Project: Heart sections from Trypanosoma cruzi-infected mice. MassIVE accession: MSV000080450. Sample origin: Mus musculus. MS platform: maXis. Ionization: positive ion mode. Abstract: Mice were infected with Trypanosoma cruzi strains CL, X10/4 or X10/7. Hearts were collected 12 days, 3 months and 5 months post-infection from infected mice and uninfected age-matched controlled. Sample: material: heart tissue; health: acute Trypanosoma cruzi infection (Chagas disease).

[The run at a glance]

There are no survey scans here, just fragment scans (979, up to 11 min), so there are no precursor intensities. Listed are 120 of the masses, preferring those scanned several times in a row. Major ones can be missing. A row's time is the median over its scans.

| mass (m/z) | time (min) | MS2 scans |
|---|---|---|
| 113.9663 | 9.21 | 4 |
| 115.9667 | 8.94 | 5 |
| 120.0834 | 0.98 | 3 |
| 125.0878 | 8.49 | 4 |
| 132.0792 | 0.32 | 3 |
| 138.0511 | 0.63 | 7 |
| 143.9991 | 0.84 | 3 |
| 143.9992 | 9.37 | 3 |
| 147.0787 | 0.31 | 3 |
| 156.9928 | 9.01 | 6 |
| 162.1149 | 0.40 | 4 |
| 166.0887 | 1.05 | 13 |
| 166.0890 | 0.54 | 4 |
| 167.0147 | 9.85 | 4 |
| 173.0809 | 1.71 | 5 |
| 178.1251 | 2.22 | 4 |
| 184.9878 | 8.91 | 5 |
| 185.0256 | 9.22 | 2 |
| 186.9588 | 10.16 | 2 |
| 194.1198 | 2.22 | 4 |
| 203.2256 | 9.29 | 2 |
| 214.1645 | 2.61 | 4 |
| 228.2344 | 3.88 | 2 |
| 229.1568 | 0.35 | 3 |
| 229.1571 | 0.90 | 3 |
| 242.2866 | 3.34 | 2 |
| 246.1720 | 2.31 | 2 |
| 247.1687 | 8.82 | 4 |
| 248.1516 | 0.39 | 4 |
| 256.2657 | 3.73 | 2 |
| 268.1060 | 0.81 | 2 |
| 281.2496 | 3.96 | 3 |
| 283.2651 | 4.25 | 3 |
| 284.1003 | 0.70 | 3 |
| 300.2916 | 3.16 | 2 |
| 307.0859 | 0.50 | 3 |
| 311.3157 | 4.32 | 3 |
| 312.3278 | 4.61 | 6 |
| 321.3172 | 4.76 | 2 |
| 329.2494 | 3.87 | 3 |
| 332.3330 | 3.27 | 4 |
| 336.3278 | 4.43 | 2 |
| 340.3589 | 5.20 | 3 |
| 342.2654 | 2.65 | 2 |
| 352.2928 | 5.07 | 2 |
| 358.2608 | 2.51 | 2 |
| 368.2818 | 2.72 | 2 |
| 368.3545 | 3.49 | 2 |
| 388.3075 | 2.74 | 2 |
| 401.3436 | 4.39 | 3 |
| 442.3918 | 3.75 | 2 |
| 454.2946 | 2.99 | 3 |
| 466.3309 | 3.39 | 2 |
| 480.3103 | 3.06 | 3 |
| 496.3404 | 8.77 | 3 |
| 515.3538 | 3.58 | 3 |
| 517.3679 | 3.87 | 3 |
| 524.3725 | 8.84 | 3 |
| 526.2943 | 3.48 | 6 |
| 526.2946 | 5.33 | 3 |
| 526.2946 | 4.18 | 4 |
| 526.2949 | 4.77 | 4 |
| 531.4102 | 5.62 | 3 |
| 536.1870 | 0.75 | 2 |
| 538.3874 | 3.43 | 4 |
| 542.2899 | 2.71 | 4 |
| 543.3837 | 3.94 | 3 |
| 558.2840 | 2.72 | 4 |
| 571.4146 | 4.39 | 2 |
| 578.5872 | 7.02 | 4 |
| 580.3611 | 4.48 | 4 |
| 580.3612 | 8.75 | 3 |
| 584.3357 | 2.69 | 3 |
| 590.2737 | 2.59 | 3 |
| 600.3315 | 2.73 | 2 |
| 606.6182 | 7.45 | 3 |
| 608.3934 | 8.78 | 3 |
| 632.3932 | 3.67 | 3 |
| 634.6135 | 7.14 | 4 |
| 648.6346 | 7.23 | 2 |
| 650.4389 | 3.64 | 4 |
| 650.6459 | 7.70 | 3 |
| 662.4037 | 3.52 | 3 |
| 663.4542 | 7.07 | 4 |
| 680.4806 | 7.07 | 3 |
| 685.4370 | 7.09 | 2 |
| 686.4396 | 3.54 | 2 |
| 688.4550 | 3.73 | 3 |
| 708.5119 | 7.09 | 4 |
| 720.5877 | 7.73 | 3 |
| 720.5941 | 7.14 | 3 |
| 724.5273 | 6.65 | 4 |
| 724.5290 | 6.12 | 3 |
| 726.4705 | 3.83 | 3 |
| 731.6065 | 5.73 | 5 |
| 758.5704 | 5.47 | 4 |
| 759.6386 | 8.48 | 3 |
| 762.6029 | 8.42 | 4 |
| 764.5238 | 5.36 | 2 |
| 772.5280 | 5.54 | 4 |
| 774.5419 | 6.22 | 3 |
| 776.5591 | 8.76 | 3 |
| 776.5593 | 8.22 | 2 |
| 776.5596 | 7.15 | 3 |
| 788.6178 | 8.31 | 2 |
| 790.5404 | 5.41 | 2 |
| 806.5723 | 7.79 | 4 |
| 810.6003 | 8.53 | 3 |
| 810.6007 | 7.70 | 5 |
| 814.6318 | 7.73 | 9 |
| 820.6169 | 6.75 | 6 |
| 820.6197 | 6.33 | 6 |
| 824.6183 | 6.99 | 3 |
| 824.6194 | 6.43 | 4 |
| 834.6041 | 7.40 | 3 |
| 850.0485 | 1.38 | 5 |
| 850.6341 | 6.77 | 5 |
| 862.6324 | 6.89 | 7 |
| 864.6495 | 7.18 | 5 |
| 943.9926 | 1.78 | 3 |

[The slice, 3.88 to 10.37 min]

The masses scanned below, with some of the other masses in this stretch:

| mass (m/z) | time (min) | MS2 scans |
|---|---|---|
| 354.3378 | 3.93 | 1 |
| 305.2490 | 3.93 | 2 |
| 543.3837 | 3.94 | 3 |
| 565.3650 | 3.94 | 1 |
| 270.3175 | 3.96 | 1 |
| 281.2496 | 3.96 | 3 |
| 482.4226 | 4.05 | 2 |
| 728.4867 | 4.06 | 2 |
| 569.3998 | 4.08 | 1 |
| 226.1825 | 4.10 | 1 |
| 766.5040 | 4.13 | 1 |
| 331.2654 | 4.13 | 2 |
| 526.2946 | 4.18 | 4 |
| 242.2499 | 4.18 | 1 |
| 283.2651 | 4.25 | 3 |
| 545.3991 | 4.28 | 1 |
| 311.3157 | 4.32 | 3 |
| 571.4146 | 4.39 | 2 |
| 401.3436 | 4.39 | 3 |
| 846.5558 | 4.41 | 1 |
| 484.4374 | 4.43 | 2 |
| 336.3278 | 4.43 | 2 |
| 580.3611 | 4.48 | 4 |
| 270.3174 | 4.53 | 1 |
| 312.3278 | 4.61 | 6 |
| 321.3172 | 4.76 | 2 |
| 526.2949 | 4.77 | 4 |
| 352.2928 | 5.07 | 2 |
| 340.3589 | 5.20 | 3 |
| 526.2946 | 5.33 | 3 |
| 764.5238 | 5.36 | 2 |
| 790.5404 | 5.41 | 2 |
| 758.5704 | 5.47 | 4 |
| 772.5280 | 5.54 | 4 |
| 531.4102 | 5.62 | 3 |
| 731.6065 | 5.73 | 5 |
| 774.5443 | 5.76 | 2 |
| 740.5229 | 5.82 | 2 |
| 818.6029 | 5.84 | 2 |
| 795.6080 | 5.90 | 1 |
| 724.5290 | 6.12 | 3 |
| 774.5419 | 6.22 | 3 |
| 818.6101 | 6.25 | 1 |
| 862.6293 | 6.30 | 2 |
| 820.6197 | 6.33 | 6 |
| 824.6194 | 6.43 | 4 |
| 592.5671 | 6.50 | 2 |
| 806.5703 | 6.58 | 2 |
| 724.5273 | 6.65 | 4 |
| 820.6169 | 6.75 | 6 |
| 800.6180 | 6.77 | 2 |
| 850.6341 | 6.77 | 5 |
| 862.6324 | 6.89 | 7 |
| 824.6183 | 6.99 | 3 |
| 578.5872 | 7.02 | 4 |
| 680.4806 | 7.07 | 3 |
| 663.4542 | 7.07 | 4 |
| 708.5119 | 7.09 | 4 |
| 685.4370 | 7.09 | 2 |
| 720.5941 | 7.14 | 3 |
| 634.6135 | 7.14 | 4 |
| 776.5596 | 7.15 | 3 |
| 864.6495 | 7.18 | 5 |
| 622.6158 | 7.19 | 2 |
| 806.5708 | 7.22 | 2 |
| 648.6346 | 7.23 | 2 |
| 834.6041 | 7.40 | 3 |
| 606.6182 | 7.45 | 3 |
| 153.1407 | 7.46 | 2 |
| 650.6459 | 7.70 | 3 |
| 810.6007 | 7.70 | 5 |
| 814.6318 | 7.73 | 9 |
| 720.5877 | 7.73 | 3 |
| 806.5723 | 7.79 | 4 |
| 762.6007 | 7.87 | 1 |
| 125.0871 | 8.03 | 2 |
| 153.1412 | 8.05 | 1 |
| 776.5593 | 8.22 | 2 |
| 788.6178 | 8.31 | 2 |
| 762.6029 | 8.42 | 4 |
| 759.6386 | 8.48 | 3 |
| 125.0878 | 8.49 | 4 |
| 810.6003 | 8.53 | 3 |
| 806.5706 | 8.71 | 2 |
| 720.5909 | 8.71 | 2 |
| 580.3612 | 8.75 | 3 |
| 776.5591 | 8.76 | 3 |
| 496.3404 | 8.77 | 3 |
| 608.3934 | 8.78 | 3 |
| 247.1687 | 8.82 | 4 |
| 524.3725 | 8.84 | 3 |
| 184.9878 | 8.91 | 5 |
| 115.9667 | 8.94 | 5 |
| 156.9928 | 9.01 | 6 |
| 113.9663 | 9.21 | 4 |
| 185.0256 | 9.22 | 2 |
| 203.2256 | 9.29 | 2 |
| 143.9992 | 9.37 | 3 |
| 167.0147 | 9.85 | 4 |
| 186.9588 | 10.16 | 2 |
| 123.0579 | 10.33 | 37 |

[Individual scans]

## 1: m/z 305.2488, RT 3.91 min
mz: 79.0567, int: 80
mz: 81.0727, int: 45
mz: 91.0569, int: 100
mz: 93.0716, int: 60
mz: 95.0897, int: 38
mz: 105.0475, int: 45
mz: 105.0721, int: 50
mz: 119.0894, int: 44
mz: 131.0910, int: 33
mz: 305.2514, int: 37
Ion formula C20H33O2+; adduct and structure open. Some main peaks are unassigned, so the spectrum may be mixed.

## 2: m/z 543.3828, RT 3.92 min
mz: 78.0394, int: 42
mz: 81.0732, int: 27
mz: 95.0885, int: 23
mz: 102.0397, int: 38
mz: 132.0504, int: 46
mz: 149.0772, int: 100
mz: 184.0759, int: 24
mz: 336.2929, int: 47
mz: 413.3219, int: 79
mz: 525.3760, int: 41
Ion formula C29H55N2O5S+; adduct and structure open. This scan alone may not settle the call. Some main peaks are unassigned, so the spectrum may be mixed.

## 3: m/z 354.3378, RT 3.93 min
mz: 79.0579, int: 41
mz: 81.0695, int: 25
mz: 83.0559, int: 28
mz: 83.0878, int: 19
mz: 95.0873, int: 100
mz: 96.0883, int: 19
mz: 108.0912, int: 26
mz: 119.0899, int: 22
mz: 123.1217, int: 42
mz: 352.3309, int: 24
Best ion formula, uncertain: C22H44NO2+. Some main peaks are unassigned, so the spectrum may be mixed.

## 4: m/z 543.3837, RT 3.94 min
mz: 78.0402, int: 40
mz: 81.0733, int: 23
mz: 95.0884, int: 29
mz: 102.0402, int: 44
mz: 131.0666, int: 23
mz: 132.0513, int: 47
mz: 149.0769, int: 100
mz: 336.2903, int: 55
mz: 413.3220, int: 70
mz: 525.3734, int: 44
Best ion formula, uncertain: C29H55N2O5S+. This scan alone may not settle the call.

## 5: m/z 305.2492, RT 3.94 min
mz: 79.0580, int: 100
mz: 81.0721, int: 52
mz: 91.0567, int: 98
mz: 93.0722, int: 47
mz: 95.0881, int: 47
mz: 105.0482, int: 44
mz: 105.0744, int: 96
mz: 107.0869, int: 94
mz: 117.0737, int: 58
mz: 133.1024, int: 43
Ion formula C20H33O2+; adduct and structure open. Some main peaks are unassigned, so the spectrum may be mixed.

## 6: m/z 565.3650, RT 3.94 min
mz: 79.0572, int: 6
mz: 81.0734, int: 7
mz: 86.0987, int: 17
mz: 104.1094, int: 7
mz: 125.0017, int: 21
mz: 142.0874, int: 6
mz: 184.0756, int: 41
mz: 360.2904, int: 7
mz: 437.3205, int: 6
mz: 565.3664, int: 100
Formula: undetermined. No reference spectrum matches.

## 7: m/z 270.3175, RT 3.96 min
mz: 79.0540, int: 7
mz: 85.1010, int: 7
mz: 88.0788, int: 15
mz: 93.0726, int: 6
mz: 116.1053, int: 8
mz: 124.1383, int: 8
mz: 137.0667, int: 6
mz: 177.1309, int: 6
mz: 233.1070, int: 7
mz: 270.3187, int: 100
Best ion formula, uncertain: C18H40N+. This scan alone may not settle the call.

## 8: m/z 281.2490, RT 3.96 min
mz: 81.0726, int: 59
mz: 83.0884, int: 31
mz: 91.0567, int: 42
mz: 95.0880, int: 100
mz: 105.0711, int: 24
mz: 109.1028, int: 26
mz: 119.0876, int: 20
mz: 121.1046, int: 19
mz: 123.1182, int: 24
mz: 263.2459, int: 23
Best ion formula, uncertain: C18H33O2+. Some main peaks are unassigned, so the spectrum may be mixed.

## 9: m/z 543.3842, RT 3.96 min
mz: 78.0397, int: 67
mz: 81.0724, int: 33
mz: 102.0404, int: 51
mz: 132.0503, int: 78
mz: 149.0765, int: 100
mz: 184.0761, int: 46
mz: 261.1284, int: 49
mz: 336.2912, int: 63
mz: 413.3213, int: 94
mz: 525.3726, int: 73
Losses from the precursor: H2O to 525.3726. Formula: undetermined. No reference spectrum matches.

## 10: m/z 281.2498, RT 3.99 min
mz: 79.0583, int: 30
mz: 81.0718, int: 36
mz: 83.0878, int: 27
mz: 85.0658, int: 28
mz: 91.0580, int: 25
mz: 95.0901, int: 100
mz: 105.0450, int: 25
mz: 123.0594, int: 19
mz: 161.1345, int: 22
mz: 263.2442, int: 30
Best ion formula, uncertain: C18H33O2+. Some main peaks are unassigned, so the spectrum may be mixed.

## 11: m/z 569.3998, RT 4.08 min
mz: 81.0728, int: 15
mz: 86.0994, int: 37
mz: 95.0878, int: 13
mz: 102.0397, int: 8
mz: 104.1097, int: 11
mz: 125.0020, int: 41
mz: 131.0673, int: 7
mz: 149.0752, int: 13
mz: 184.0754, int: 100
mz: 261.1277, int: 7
Formula: undetermined. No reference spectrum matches.

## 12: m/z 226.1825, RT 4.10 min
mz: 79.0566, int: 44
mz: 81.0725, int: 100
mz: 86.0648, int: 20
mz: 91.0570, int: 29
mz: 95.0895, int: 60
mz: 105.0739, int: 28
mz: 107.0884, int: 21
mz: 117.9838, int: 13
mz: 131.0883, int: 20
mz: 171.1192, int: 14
Ion formula C13H24NO2+; adduct and structure open. This scan alone may not settle the call. Some main peaks are unassigned, so the spectrum may be mixed.

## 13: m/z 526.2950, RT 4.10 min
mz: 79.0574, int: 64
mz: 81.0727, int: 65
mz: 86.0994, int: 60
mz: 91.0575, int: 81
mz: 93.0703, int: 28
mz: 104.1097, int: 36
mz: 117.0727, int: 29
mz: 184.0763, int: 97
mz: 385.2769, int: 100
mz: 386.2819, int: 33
Ion formula C27H45NO7P+; adduct and structure open. This scan alone may not settle the call. Some main peaks are unassigned, so the spectrum may be mixed.

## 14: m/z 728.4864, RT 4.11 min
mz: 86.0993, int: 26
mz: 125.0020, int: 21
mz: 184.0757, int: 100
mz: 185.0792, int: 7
Ranked ion formulas (unconfirmed): C39H71NO9P+ 0.13. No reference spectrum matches.

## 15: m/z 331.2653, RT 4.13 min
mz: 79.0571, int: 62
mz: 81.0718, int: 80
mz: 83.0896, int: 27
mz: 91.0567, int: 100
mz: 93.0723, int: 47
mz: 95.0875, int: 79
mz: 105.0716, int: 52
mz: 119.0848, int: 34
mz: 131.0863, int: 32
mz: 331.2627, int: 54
Ion formula C22H35O2+; adduct and structure open. Estimated probability 1.00.
Peak assignments:
331.2627 = C22H35O2+ (precursor)
131.0863 = C10H11+
119.0848 = C9H11+
105.0716 = C8H9+
95.0875 = C7H11+
81.0718 = C6H9+

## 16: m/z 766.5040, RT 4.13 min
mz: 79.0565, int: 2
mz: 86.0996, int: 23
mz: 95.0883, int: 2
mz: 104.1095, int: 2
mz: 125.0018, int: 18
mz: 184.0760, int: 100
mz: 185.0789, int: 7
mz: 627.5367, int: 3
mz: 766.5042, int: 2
Tentatively the lipid PC 34:6;O (C42H72NO9P, [M+H]+). Estimated probability 0.67.

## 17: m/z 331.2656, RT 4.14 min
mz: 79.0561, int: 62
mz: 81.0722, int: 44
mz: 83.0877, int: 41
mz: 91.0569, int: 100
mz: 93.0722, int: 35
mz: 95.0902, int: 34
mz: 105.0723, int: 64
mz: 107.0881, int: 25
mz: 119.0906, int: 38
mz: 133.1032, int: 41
Best ion formula, uncertain: C22H35O2+. Some main peaks are unassigned, so the spectrum may be mixed.

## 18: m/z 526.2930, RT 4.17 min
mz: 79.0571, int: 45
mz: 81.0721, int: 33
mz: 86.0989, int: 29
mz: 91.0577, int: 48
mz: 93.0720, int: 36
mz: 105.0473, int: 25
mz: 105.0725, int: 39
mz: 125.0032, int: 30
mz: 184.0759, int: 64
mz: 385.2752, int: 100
Ion formula C27H45NO7P+; adduct and structure open. This scan alone may not settle the call.

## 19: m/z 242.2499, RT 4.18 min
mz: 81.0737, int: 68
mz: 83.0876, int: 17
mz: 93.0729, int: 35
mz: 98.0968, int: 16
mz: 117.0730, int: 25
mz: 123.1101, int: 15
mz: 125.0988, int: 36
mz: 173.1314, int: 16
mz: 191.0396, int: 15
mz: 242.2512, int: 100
By mass alone: 98.0968 C6H12N+. Formula: undetermined. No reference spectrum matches.

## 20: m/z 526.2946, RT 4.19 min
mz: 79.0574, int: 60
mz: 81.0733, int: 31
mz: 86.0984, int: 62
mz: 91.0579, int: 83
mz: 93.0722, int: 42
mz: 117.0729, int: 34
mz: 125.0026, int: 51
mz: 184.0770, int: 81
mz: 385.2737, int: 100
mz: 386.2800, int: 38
Best ion formula, uncertain: C27H45NO7P+. Estimated probability 0.52.
Peak assignments:
385.2737 = C25H37O3+
86.0984 = C5H12N+

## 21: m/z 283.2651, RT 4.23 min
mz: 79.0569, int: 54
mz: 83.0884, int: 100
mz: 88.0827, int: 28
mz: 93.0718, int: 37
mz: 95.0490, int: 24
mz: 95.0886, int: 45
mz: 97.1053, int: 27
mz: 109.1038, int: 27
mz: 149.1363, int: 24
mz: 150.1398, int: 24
Best ion formula, uncertain: C18H35O2+. Some main peaks are unassigned, so the spectrum may be mixed.

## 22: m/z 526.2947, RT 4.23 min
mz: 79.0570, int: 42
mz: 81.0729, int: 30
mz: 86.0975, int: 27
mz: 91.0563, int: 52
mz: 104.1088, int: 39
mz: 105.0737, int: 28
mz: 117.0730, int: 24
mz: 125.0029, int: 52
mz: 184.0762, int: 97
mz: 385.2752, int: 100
Best ion formula, uncertain: C27H45NO7P+. Estimated probability 0.52.
Peak assignments:
385.2752 = C25H37O3+
104.1088 = C5H14NO+
86.0975 = C5H12N+

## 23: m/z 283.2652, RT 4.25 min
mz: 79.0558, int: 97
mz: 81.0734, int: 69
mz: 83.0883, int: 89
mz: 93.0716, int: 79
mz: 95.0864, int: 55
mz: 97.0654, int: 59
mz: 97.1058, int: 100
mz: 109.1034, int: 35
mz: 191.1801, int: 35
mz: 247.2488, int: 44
Best ion formula, uncertain: C18H35O2+. Some main peaks are unassigned, so the spectrum may be mixed.

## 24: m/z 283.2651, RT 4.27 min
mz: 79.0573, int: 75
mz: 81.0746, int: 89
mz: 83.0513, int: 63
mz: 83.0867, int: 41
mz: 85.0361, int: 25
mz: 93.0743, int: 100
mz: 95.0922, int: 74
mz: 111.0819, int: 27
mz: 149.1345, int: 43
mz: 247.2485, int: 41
Best ion formula, uncertain: C18H35O2+. Some main peaks are unassigned, so the spectrum may be mixed.

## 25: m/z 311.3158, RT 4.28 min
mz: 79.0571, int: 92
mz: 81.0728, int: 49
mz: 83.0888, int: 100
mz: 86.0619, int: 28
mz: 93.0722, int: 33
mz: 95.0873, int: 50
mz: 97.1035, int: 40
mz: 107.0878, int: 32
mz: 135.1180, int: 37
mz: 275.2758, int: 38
By mass alone: 95.0873 C7H11+, 86.0619 C4H8NO+. Formula: undetermined. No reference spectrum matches.

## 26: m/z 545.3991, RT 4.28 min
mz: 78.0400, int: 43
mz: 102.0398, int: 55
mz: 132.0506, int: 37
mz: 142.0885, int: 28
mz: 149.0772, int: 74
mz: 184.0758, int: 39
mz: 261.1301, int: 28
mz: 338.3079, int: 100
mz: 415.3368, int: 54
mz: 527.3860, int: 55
Losses from the precursor: H2O to 527.3860. Formula: undetermined. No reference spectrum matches.

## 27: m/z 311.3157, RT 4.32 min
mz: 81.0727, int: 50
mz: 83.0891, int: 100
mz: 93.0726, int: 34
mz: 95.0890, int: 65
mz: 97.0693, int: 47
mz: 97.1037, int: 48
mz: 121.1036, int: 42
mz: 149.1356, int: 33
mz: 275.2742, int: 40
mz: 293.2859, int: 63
Formula: undetermined. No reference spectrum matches.

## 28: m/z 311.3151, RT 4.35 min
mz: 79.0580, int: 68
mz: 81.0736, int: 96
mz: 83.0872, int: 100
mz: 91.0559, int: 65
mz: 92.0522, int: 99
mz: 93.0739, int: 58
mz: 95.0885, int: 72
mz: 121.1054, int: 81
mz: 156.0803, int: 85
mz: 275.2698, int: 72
By mass alone: 83.0872 C6H11+. Formula: undetermined. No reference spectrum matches.

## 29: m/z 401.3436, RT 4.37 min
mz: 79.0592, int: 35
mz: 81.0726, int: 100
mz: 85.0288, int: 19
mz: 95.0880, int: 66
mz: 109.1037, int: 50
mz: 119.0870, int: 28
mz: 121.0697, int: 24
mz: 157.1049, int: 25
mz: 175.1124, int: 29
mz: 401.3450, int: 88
Formula: undetermined. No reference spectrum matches.

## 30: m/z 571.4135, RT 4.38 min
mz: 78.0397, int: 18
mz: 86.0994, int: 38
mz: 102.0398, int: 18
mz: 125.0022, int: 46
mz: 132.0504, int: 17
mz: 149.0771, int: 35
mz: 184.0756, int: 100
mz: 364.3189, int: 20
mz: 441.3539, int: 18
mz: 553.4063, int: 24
Losses from the precursor: H2O to 553.4063. Formula: undetermined. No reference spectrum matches.

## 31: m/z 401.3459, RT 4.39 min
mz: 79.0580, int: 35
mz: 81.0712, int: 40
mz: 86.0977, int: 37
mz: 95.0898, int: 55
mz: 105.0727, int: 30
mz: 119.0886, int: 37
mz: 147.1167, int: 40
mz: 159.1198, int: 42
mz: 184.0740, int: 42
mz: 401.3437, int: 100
By mass alone: 86.0977 C5H12N+, 81.0712 C6H9+. Formula: undetermined. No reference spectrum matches.

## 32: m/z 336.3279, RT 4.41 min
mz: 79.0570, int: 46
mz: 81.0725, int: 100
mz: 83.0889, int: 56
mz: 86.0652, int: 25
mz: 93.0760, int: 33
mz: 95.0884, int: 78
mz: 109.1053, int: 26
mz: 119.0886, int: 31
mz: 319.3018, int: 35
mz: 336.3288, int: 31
Ion formula C22H42NO+; adduct and structure open. This scan alone may not settle the call. Some main peaks are unassigned, so the spectrum may be mixed.

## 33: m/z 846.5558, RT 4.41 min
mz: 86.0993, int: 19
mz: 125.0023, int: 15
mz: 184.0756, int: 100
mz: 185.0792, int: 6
Tentatively the lipid PC 40:7;O2 (C48H82NO10P, [M+H-H2O]+). Estimated probability 0.67.

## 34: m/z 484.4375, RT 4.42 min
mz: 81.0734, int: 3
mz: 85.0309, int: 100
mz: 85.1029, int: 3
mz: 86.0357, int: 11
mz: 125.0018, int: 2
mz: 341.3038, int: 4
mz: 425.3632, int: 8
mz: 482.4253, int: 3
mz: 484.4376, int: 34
Ion formula C29H58NO4+; adduct and structure open. This scan alone may not settle the call. Some main peaks are unassigned, so the spectrum may be mixed.

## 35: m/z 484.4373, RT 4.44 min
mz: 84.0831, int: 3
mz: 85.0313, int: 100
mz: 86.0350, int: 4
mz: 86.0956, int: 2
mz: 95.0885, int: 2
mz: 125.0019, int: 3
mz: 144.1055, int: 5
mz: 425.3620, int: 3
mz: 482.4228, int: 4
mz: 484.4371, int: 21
Ion formula C29H58NO4+; adduct and structure open. This scan alone may not settle the call. Some main peaks are unassigned, so the spectrum may be mixed.

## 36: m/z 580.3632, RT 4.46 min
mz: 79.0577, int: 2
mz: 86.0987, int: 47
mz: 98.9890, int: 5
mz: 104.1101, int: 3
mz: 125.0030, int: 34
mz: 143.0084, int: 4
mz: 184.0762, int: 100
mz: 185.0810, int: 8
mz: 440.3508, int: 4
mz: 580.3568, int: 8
Likely formula C28H54NO9P ([M+H]+, ion C28H55NO9P+). Estimated probability 0.90.

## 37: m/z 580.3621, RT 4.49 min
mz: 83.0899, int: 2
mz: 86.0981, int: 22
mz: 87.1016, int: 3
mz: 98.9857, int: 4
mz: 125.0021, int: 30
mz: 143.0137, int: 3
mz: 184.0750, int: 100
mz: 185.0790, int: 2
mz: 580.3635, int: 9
Likely formula C28H54NO9P ([M+H]+, ion C28H55NO9P+). Estimated probability 0.90.
Peak assignments:
580.3635 = C28H55NO9P+ (precursor)
86.0981 = C5H12N+

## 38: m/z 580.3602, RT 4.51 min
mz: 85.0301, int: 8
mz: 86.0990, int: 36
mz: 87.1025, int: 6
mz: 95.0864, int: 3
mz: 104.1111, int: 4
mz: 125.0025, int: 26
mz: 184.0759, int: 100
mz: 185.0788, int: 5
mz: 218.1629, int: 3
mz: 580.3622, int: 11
Likely formula C28H54NO9P ([M+H]+, ion C28H55NO9P+). Estimated probability 0.89.
Peak assignments:
580.3622 = C28H55NO9P+ (precursor)
85.0301 = C4H5O2+

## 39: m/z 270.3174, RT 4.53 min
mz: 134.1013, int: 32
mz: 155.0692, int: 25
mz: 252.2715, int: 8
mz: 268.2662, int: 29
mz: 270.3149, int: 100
Best ion formula, uncertain: C18H40N+. This scan alone may not settle the call.

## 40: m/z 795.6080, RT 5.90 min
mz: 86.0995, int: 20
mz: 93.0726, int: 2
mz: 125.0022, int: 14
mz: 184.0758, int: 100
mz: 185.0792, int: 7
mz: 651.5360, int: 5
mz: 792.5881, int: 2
Tentatively the lipid SM 40:5;O3 (C45H83N2O7P, [M+H]+). This scan alone may not settle the call. Estimated probability 0.52.

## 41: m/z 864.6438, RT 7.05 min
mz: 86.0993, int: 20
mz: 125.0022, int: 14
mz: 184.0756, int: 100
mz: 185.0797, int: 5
Tentatively the lipid PC 42:6 (C50H88NO8P, [M+H]+). The selected precursor is its M+2 isotope peak. Estimated probability 0.59.

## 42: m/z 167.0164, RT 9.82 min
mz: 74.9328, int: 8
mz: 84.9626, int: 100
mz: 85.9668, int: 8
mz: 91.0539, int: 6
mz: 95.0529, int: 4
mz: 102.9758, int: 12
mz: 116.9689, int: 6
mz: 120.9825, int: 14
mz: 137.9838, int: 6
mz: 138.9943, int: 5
Likely inorganic or metal-containing ion. Estimated probability 0.80.

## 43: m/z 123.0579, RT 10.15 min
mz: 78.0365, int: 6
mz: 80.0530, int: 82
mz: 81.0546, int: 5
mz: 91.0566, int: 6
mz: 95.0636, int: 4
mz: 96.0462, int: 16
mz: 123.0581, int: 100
Losses from the precursor: HCN to 96.0462, HNCO to 80.0530. By mass alone: 96.0462 C5H6NO+. Formula: undetermined. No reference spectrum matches.

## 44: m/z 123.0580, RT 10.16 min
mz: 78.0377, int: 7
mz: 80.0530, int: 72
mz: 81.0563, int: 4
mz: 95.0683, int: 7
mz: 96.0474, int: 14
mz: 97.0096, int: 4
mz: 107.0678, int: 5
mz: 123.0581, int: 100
Losses from the precursor: HCN to 96.0474, HNCO to 80.0530. Formula: undetermined. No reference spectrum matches.

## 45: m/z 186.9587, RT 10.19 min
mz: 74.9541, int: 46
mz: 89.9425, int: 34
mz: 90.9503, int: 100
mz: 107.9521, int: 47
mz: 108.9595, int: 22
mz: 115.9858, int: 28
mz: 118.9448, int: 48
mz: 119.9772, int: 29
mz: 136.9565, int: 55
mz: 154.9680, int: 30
Likely inorganic or metal-containing ion. Estimated probability 0.80.

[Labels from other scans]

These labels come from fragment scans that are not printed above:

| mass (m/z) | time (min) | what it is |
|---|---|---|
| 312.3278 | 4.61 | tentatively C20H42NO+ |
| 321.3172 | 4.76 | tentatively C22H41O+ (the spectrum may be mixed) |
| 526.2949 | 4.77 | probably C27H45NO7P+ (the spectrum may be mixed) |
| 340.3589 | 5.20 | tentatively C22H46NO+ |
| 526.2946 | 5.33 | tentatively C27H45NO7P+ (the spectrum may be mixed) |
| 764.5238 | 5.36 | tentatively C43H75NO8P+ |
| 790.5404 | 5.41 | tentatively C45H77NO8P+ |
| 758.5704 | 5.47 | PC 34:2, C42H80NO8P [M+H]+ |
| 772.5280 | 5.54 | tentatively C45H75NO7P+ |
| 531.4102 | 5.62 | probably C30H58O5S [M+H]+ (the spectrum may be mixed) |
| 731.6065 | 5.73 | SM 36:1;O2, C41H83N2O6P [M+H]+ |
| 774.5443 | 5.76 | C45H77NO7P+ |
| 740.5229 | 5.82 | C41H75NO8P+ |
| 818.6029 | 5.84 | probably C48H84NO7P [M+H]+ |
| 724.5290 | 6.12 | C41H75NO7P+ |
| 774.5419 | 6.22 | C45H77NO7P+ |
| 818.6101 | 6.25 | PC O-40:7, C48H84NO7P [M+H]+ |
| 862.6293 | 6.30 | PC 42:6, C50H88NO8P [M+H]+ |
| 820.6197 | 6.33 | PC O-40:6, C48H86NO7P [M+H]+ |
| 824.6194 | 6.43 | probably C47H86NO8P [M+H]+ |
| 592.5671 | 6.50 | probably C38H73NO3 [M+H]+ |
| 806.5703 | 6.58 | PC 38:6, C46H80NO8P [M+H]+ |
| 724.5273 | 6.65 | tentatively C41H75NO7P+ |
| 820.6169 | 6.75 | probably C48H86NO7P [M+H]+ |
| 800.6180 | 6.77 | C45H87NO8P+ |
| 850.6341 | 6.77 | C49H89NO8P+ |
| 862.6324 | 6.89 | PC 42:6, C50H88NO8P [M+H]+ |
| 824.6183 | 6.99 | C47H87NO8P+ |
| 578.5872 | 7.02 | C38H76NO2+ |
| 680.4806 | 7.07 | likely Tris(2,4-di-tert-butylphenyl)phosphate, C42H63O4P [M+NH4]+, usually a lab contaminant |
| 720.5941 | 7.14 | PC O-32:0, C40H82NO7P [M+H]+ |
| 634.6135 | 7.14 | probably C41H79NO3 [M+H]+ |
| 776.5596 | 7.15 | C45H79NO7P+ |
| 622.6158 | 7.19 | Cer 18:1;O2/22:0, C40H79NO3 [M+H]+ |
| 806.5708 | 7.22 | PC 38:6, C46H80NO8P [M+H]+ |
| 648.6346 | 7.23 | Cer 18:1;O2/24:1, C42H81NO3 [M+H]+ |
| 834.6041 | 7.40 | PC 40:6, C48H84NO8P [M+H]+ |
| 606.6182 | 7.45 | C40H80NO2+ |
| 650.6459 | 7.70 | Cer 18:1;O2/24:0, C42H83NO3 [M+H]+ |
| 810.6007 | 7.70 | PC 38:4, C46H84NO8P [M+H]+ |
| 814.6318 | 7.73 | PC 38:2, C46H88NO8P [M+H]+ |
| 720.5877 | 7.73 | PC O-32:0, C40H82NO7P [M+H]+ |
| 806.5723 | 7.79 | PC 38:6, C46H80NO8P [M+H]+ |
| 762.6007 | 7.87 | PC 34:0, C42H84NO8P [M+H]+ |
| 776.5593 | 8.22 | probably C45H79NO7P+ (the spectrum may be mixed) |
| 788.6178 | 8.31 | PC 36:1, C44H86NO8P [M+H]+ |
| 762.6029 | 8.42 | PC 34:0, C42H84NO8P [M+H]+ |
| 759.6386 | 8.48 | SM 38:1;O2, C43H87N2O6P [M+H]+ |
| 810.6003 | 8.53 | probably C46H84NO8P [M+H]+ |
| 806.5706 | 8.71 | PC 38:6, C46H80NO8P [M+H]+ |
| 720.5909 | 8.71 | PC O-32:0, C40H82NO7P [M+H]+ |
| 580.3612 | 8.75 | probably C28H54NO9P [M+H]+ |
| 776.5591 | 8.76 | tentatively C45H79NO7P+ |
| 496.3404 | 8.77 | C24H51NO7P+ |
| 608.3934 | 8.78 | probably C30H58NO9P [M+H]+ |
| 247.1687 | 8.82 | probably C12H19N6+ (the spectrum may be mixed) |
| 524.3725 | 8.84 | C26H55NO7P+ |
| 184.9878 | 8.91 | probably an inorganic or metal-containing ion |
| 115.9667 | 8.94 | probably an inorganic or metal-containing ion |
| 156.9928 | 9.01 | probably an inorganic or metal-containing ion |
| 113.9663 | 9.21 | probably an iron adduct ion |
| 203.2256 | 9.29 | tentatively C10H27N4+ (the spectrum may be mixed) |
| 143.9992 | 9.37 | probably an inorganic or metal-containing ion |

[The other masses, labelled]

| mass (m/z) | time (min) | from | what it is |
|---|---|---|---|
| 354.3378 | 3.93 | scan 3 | tentatively C22H44NO2+ (the spectrum may be mixed) |
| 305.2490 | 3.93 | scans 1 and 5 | probably C20H33O2+ (the spectrum may be mixed) |
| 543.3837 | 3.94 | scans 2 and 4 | probably C29H55N2O5S+ (the spectrum may be mixed) |
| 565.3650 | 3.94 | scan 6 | unlabelled |
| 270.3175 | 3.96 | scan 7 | tentatively C18H40N+ |
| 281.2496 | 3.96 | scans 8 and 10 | tentatively C18H33O2+ (the spectrum may be mixed) |
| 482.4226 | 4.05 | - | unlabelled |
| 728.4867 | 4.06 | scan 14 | unlabelled |
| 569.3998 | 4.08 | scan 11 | unlabelled |
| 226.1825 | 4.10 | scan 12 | probably C13H24NO2+ (the spectrum may be mixed) |
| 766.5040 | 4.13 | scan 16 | tentatively PC 34:6;O, C42H72NO9P [M+H]+ |
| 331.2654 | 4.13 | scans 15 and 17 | C22H35O2+ |
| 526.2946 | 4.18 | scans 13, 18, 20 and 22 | probably C27H45NO7P+ (the spectrum may be mixed) |
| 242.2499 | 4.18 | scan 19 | unlabelled |
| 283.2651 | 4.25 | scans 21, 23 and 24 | tentatively C18H35O2+ (the spectrum may be mixed) |
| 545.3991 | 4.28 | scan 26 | unlabelled |
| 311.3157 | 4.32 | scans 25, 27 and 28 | unlabelled |
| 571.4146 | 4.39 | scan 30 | unlabelled |
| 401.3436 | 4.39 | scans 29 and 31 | unlabelled |
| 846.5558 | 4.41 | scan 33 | tentatively PC 40:7;O2, C48H82NO10P [M+H-H2O]+ |
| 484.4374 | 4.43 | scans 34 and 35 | probably C29H58NO4+ (the spectrum may be mixed) |
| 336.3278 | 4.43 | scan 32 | probably C22H42NO+ (the spectrum may be mixed) |
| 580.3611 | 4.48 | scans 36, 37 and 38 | probably C28H54NO9P [M+H]+ |
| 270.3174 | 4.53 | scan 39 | tentatively C18H40N+ |
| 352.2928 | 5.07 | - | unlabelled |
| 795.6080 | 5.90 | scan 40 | tentatively SM 40:5;O3, C45H83N2O7P [M+H]+ |
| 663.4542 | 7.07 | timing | probably [M+H]+ of the molecule that gives 680.4806 (likely Tris(2,4-di-tert-butylphenyl)phosphate), usually a lab contaminant |
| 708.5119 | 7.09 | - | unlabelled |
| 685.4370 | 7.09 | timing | probably [M+Na]+ of the molecule that gives 680.4806 (likely Tris(2,4-di-tert-butylphenyl)phosphate), usually a lab contaminant |
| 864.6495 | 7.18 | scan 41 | perhaps an isotope peak of C50H89NO8P+ |
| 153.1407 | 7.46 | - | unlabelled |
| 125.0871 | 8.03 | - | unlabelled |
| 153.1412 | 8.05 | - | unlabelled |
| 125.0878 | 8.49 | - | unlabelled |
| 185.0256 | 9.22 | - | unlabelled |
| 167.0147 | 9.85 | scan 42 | probably an inorganic or metal-containing ion |
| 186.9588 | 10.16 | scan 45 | probably an inorganic or metal-containing ion |
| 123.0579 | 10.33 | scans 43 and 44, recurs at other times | unlabelled (perhaps background, or a peak's tail) |

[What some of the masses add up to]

- At 7.07 min, 3 masses probably come from one molecule, likely Tris(2,4-di-tert-butylphenyl)phosphate (C42H63O4P), usually a lab contaminant: 680.4806 [M+NH4]+, 663.4542 [M+H]+ and 685.4370 [M+Na]+.